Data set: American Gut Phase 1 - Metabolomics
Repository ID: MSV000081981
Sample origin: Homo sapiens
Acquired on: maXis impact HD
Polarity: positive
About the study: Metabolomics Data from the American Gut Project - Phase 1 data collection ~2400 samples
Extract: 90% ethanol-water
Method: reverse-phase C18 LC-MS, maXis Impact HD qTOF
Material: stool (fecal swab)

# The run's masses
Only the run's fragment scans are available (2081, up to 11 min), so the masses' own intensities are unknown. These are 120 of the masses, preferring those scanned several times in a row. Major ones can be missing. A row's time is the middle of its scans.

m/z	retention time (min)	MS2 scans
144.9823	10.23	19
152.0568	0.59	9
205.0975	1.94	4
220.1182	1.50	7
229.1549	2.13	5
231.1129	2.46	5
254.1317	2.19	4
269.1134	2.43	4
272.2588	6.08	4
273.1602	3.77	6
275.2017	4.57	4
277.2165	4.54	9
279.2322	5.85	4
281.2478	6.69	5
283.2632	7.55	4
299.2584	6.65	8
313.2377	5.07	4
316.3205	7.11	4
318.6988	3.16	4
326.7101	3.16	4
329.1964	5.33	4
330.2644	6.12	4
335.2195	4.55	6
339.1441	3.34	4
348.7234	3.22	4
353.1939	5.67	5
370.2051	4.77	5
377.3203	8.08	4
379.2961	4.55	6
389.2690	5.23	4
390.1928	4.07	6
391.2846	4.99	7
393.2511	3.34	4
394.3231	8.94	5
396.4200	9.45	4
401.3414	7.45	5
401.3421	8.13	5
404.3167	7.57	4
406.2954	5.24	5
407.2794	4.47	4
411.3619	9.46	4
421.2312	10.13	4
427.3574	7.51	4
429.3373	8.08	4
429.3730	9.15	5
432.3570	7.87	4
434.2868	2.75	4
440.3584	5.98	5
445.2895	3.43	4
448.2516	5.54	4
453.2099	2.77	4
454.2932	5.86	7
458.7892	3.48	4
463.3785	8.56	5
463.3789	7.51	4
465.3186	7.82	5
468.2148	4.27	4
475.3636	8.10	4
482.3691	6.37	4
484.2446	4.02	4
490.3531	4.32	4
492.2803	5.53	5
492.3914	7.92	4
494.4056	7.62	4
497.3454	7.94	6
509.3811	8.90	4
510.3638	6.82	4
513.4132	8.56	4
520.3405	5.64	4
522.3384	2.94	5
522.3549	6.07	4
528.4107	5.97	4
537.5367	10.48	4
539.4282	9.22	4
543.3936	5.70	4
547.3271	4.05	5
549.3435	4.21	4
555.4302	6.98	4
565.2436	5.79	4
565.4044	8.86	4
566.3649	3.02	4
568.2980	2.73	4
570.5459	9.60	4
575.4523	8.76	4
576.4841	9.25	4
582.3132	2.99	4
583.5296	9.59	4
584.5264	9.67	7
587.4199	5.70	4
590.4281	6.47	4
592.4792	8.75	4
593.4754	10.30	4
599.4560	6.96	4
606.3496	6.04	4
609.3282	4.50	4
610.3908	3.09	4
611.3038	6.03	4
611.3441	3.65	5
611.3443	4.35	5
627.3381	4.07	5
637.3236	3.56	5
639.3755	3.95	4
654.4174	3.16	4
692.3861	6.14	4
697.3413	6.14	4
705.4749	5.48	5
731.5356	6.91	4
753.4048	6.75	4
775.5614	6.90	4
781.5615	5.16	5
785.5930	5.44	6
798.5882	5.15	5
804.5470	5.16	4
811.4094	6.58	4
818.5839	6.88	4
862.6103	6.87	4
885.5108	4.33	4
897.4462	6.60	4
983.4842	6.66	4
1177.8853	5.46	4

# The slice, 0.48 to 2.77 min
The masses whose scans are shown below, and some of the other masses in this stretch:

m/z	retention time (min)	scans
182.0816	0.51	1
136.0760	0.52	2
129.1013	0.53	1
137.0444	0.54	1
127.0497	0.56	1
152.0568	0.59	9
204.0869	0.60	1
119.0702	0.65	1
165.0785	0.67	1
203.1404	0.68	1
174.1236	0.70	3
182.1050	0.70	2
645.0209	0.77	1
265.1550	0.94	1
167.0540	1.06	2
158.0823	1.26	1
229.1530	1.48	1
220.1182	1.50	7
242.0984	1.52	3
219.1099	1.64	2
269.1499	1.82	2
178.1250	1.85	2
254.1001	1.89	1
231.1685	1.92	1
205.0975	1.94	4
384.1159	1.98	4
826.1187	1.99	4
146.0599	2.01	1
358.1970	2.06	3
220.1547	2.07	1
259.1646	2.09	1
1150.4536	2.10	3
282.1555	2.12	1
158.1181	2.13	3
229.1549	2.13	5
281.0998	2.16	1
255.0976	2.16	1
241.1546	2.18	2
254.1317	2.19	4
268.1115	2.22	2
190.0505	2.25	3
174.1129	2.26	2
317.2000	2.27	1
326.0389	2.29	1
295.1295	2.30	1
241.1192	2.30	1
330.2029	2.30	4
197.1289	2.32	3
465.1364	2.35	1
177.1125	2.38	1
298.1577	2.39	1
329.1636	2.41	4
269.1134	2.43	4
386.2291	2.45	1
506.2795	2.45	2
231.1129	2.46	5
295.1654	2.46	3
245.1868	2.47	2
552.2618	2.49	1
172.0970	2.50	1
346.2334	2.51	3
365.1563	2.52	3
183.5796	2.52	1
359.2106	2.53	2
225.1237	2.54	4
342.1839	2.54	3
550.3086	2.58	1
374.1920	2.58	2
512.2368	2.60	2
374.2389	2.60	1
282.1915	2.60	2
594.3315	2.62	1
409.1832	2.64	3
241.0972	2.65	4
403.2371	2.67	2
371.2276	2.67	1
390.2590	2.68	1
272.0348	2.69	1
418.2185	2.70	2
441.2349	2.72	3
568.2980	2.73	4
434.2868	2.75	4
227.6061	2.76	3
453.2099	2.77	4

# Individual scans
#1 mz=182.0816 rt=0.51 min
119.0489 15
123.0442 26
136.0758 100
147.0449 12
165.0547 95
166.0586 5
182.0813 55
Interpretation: Tyrosine, C9H11NO3, [M+H]+, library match (level 2). SMILES NC(Cc1ccc(O)cc1)C(=O)O.
Annotated peaks: 182.0813 = C9H12NO3+ precursor | 165.0547 = C9H9O3+ | 147.0449 = C9H7O2+ | 136.0758 = C8H10NO+ | 123.0442 = C7H7O2+ | 119.0489 = C8H7O+

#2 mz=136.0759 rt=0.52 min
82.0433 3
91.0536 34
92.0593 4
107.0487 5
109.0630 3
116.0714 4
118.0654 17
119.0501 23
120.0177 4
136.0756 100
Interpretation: Composition C8H10NO+; not identified further. A better scan would help confirm this.
Annotated peaks: 136.0756 = C8H10NO+ precursor | 119.0501 = C8H7O+ | 118.0654 = C8H8N+ | 107.0487 = C7H7O+ | 91.0536 = C7H7+

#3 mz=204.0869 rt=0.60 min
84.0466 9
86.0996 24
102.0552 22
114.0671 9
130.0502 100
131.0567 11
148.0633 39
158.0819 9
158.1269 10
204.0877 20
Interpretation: [M+H]+ of C8H13NO5; a weak lead is 2-(propanoylamino)pentanedioic acid, CCC(=O)NC(CCC(=O)O)C(=O)O or something close to it. Likely class: Carboxylic acids and derivatives. A better scan would help confirm this.
Annotated peaks: 204.0877 = C8H14NO5+ precursor | 158.0819 = C7H12NO3+ | 130.0502 = C5H8NO3+ | 102.0552 = C4H8NO2+
Structure candidates for C8H13NO5 [M+H]+, most likely first: 2-(propanoylamino)pentanedioic acid, CCC(=O)NC(CCC(=O)O)C(=O)O (38%) | other (62%)

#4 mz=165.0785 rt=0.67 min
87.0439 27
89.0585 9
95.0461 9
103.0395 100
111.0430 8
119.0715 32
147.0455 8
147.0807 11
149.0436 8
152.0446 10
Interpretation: Unknown.

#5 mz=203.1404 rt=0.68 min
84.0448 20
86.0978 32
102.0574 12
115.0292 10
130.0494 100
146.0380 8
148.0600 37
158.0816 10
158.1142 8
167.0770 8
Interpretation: Ion C9H19N2O3+, likely [M+H]+ of C9H18N2O3; structure open. Likely class: Carboxylic acids and derivatives. A better scan would help confirm this.
Annotated peaks: 158.0816 = C7H12NO3+ | 130.0494 = C5H8NO3+ | 84.0448 = C4H6NO+

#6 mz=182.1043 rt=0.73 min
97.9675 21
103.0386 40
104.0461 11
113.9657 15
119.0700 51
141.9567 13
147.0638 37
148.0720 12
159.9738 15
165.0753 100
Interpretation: Unknown.

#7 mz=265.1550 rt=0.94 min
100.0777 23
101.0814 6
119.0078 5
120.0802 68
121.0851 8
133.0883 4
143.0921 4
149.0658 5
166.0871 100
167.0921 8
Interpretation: Tentative composition C14H21N2O3+. This ion alone may not settle the call.
Annotated peaks: 166.0871 = C9H12NO2+ | 120.0802 = C8H10N+

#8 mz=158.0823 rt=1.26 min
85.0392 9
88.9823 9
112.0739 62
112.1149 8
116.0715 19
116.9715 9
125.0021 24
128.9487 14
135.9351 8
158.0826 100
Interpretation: Precursor loses C2H2O to 116.0715.

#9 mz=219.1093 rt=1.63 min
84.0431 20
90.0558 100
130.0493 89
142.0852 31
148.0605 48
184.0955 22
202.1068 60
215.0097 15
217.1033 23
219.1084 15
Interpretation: Low-mass fragments fit 130.0493 C5H8NO3+, 90.0558 C3H8NO2+.

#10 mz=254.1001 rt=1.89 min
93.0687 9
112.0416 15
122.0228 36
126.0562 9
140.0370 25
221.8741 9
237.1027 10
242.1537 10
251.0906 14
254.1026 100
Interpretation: No annotation.

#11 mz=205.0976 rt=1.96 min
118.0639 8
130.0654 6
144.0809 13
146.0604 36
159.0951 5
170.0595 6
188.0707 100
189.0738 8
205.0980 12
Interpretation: [M+H]+, C11H12N2O2, C(=O)(O)C(N)Cc1c[nH]c2ccccc12, Tryptophan [level 2] The isomer O=C(O)CNCc1c[nH]c2ccccc12 fits about as well.
Annotated peaks: 205.0980 = C11H13N2O2+ precursor | 188.0707 = C11H10NO2+ | 170.0595 = C11H8NO+ | 146.0604 = C9H8NO+ | 144.0809 = C10H10N+ | 130.0654 = C9H8N+

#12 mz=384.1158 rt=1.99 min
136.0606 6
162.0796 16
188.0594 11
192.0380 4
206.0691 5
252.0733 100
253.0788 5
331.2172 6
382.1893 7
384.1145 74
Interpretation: Tentatively S-N6-succinyladenosine, O=C(O)CC(Nc1ncnc2c1ncn2C1OC(CO)C(O)C1O)C(=O)O (C14H17N5O8, [M+H]+).
Annotated peaks: 384.1145 = C14H18N5O8+ precursor | 252.0733 = C9H10N5O4+ | 162.0796 = C9H10N2O+• | 136.0606 = C4H10NO4+
Structure candidates for C14H17N5O8 [M+H]+, most likely first: S-N6-succinyladenosine, O=C(O)CC(Nc1ncnc2c1ncn2C1OC(CO)C(O)C1O)C(=O)O (52%) | other (48%)

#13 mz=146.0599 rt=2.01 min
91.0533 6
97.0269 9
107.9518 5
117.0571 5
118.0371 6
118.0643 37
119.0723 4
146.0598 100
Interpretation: Composition C9H8NO+; not identified further. Possibly formed in the source.
Annotated peaks: 146.0598 = C9H8NO+ precursor | 118.0643 = C8H8N+ | 117.0571 = C8H7N+•

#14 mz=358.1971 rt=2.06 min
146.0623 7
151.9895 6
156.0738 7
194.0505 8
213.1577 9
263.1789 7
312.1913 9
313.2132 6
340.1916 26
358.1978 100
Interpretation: Composition C16H28N3O6+; not identified further. A better scan would help confirm this.

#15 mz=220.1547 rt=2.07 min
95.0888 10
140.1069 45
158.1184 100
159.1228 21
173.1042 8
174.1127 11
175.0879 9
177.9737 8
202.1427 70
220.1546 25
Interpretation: Ion C10H22NO4+, likely [M+H]+ of C10H21NO4; structure open. A better scan would help confirm this.
Annotated peaks: 220.1546 = C10H22NO4+ precursor | 174.1127 = C8H16NO3+ | 158.1184 = C8H16NO2+ | 140.1069 = C8H14NO+

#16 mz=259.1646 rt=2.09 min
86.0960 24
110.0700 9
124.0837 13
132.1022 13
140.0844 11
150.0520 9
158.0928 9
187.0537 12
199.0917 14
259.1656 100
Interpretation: Tentative composition C12H23N2O4+. A better scan would help confirm this.

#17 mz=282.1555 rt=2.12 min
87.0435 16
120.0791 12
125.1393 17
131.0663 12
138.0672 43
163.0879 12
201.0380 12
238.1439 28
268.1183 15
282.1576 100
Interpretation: Low-mass fragments fit 87.0435 C4H7O2+.

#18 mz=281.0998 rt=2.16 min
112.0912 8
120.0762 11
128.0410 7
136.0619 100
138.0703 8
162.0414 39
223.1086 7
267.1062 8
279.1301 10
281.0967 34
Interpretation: Ion C10H13N6O4+, likely [M+H]+ of C10H12N6O4; structure open. A better scan would help confirm this.
Annotated peaks: 281.0967 = C10H13N6O4+ precursor | 162.0414 = C6H4N5O+ | 136.0619 = C5H6N5+
Structure candidates for C10H12N6O4 [M+H]+, most likely first: 3-hydroxy-2-(7H-purin-6-ylcarbamoylamino)butanoic acid, CC(O)C(NC(=O)Nc1ncnc2nc[nH]c12)C(=O)O (30%) | CC(O)C(NC(=O)Nc1ncnc2[nH]ncc12)C(=O)O (4%) | Nc1ncnc2c1ncn2C1OC(NC=O)C(O)C1O (3%) | other (63%)

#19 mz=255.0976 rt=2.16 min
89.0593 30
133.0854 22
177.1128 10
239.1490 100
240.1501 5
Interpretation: Composition C11H15N2O5+; not identified further. A better scan would help confirm this. Much of the strong signal is not assigned to this ion.

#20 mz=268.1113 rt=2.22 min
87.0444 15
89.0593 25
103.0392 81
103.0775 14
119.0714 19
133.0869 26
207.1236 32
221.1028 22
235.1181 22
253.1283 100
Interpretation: Low-mass fragments fit 89.0593 C4H9O2+, 87.0444 C4H7O2+.

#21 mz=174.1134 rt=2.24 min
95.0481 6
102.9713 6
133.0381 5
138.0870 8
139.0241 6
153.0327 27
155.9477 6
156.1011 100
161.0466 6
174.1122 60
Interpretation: Ion C8H16NO3+, likely [M+H]+ of C8H15NO3; structure open. A better scan would help confirm this.
Annotated peaks: 174.1122 = C8H16NO3+ precursor | 156.1011 = C8H14NO2+

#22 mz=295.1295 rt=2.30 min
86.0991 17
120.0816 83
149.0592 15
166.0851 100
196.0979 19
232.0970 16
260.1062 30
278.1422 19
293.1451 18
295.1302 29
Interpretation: Composition C14H19N2O5+; not identified further.

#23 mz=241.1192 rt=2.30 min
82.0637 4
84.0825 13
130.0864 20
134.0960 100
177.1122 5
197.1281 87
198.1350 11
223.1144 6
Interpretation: Ion C11H17N2O4+, likely [M+H]+ of C11H16N2O4; structure open. A better scan would help confirm this.
Annotated peaks: 197.1281 = C10H17N2O2+ | 134.0960 = C9H12N+ | 130.0864 = C6H12NO2+

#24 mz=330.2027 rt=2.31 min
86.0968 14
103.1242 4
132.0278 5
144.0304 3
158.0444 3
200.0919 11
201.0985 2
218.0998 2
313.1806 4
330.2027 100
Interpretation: Ion C15H28N3O5+, likely [M+H]+ of C15H27N3O5; structure open.
Annotated peaks: 330.2027 = C15H28N3O5+ precursor | 200.0919 = C9H14NO4+ | 158.0444 = C6H8NO4+ | 86.0968 = C5H12N+
Structure candidates for C15H27N3O5 [M+H]+, most likely first: CC(C)CCNC(=O)C(CC(C)C)NC(=O)C1OC1C(=O)NO (10%) | CCC(C)C(NC(=O)C1OC1C(=O)O)C(=O)NCCCCCN (8%) | CNCCCCNC(=O)C(CC(C)C)NC(=O)C1OC1C(=O)O (7%) | other (75%)

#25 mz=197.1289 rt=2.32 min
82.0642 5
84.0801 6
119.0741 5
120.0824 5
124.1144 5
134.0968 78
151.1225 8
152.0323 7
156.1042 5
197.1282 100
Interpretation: Ion C10H17N2O2+, likely [M+H]+ of C10H16N2O2; structure open.
Annotated peaks: 197.1282 = C10H17N2O2+ precursor | 151.1225 = C9H15N2+ | 134.0968 = C9H12N+ | 84.0801 = C5H10N+
Structure candidates for C10H16N2O2 [M+H]+, most likely first: Amyclenomycin, NC1C=CC(CCC(N)C(=O)O)C=C1 (11%) | alpha-Amino-1H-pyrrole-1-hexanoic acid, NC(CCCCn1cccc1)C(=O)O (5%) | other (84%)

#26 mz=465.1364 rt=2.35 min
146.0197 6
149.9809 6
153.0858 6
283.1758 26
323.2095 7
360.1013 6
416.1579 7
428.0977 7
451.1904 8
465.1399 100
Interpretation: Tentative composition C20H26NaO11+. A better scan would help confirm this.

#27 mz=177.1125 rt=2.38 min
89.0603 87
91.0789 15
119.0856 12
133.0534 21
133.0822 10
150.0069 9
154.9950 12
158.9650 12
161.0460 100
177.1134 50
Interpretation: Tentative composition C8H17O4+.

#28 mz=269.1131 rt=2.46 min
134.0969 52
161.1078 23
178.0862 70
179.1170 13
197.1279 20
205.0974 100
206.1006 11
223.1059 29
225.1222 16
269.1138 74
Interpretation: Ion C12H17N2O5+, likely [M+H]+ of C12H16N2O5; structure open. Likely class: Carboxylic acids and derivatives.
Annotated peaks: 269.1138 = C12H17N2O5+ precursor | 205.0974 = C11H13N2O2+ | 197.1279 = C10H17N2O2+ | 178.0862 = C10H12NO2+ | 161.1078 = C10H13N2+ | 134.0969 = C9H12N+
Structure candidates for C12H16N2O5 [M+H]+, most likely first: NC(CCCCn1c(C=O)ccc1C(=O)O)C(=O)O (in silico) (18%) | other (82%)

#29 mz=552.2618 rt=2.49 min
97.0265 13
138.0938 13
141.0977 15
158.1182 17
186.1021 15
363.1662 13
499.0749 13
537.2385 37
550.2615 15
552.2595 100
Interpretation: Low-mass fragments fit 158.1182 C8H16NO2+.

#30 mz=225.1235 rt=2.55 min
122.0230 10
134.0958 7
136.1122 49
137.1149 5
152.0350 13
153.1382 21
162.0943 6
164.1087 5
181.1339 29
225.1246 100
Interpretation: Ion C11H17N2O3+, likely [M+H]+ of C11H16N2O3; structure open.
Annotated peaks: 225.1246 = C11H17N2O3+ precursor | 181.1339 = C10H17N2O+ | 153.1382 = C9H17N2+ | 152.0350 = C7H6NO3+ | 136.1122 = C9H14N+ | 134.0958 = C9H12N+ | 122.0230 = C6H4NO2+
Structure candidates for C11H16N2O3 [M+H]+, most likely first: NCCCCCn1c(C=O)ccc1C(=O)O (in silico) (12%) | other (88%)

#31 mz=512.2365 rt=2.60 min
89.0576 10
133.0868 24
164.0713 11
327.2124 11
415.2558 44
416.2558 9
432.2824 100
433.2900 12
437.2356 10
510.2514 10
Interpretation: Tentative composition C18H42NO13S+. A better scan would help confirm this.

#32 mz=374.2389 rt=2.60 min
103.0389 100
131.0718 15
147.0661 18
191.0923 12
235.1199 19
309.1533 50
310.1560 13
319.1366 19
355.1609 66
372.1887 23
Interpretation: Tentative composition C15H36NO9+. Much of the strong signal is not assigned to this ion.

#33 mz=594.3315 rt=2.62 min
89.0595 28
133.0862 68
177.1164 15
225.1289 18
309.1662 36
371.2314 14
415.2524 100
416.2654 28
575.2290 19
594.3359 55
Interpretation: Composition C24H52NO15+; not identified further. Likely class: Organooxygen compounds. A better scan would help confirm this.
Annotated peaks: 594.3359 = C24H52NO15+ precursor | 416.2654 = C21H38NO7+ | 415.2524 = C18H39O10+ | 133.0862 = C6H13O3+ | 89.0595 = C4H9O2+

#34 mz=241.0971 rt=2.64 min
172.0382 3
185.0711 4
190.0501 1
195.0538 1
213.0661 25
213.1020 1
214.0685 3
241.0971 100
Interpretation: Ion C14H13N2O2+, likely [M+H]+ of C14H12N2O2; structure open.
Annotated peaks: 241.0971 = C14H13N2O2+ precursor | 213.1020 = C13H13N2O+ | 213.0661 = C12H9N2O2+ | 185.0711 = C11H9N2O+

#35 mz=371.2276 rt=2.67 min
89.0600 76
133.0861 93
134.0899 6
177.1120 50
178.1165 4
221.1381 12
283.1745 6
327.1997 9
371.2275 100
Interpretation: Composition C16H35O9+; not identified further. Likely class: Organooxygen compounds.
Annotated peaks: 371.2275 = C16H35O9+ precursor | 283.1745 = C12H27O7+ | 221.1381 = C10H21O5+ | 177.1120 = C8H17O4+ | 133.0861 = C6H13O3+ | 89.0600 = C4H9O2+

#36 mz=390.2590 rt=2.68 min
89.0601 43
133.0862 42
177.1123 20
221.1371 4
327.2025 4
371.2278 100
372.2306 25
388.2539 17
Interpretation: Low-mass fragments fit 133.0862 C6H13O3+, 89.0601 C4H9O2+.

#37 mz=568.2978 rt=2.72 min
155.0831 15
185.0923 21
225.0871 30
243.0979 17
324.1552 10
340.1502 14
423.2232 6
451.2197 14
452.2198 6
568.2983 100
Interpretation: No confident match or formula.

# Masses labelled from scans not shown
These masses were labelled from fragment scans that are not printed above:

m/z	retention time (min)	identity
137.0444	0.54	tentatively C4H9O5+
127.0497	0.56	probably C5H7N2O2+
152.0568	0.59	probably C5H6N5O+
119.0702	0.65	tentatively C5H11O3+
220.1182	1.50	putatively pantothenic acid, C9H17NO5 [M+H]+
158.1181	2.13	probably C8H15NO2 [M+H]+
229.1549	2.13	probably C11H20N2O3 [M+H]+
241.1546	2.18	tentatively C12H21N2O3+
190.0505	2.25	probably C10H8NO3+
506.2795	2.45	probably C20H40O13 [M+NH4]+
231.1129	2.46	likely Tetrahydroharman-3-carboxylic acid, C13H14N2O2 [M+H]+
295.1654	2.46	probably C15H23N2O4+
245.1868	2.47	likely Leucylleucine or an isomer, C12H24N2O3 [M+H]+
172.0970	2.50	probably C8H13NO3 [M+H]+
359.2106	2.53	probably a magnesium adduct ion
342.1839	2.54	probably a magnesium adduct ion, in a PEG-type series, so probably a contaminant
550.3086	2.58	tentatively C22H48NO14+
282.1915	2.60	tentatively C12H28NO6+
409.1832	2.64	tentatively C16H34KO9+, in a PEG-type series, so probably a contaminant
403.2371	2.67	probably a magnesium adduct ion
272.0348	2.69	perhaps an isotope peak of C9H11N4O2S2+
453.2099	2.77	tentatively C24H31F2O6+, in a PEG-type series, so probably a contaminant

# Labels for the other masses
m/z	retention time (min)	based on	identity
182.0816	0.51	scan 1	putatively Tyrosine, C9H11NO3 [M+H]+
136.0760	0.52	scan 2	probably C8H10NO+
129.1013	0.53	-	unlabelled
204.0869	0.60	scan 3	tentatively 2-(propanoylamino)pentanedioic acid or an isomer, C8H13NO5 [M+H]+
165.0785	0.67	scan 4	unlabelled
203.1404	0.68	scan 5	probably C9H18N2O3 [M+H]+
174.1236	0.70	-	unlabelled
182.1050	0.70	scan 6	unlabelled
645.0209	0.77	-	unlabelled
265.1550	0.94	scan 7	tentatively C14H21N2O3+
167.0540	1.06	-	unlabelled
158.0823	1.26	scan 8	unlabelled
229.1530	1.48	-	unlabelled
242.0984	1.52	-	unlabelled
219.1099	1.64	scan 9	unlabelled
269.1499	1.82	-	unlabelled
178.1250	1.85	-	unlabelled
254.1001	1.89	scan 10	unlabelled
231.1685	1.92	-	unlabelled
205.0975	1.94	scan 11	putatively Tryptophan or an isomer, C11H12N2O2 [M+H]+
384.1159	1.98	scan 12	tentatively S-N6-succinyladenosine, C14H17N5O8 [M+H]+
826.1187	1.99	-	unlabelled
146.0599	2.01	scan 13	C9H8NO+
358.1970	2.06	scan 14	probably C16H28N3O6+
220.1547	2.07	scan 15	probably C10H21NO4 [M+H]+
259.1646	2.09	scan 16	tentatively C12H23N2O4+
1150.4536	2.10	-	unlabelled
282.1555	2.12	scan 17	unlabelled
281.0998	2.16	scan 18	probably C10H12N6O4 [M+H]+
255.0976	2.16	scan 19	probably C11H15N2O5+ (the spectrum may be mixed)
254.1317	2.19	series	likely an ethoxylated polymer, in a series with steps of C2H4O
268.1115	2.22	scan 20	unlabelled
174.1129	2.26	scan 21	probably C8H15NO3 [M+H]+
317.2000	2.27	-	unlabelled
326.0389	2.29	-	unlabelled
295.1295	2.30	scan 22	probably C14H19N2O5+
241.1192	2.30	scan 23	probably C11H16N2O4 [M+H]+
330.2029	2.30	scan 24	probably C15H27N3O5 [M+H]+
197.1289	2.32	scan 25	probably C10H16N2O2 [M+H]+
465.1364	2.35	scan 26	tentatively C20H26NaO11+
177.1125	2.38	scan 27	tentatively C8H17O4+
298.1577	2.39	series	likely an ethoxylated polymer, in a series with steps of C2H4O
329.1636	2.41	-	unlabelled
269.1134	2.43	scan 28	probably C12H16N2O5 [M+H]+
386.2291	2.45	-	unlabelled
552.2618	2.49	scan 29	unlabelled
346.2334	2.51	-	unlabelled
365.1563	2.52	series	likely an ethoxylated polymer, in a series with steps of C2H4O
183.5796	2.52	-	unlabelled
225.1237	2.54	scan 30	probably C11H16N2O3 [M+H]+
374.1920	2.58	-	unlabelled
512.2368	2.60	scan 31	tentatively C18H42NO13S+
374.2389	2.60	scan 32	tentatively C15H36NO9+ (the spectrum may be mixed)
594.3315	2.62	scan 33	probably C24H52NO15+
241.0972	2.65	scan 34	probably C14H12N2O2 [M+H]+
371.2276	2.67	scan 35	C16H35O9+
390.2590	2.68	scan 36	unlabelled
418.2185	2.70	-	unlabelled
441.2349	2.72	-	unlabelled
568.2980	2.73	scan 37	unlabelled
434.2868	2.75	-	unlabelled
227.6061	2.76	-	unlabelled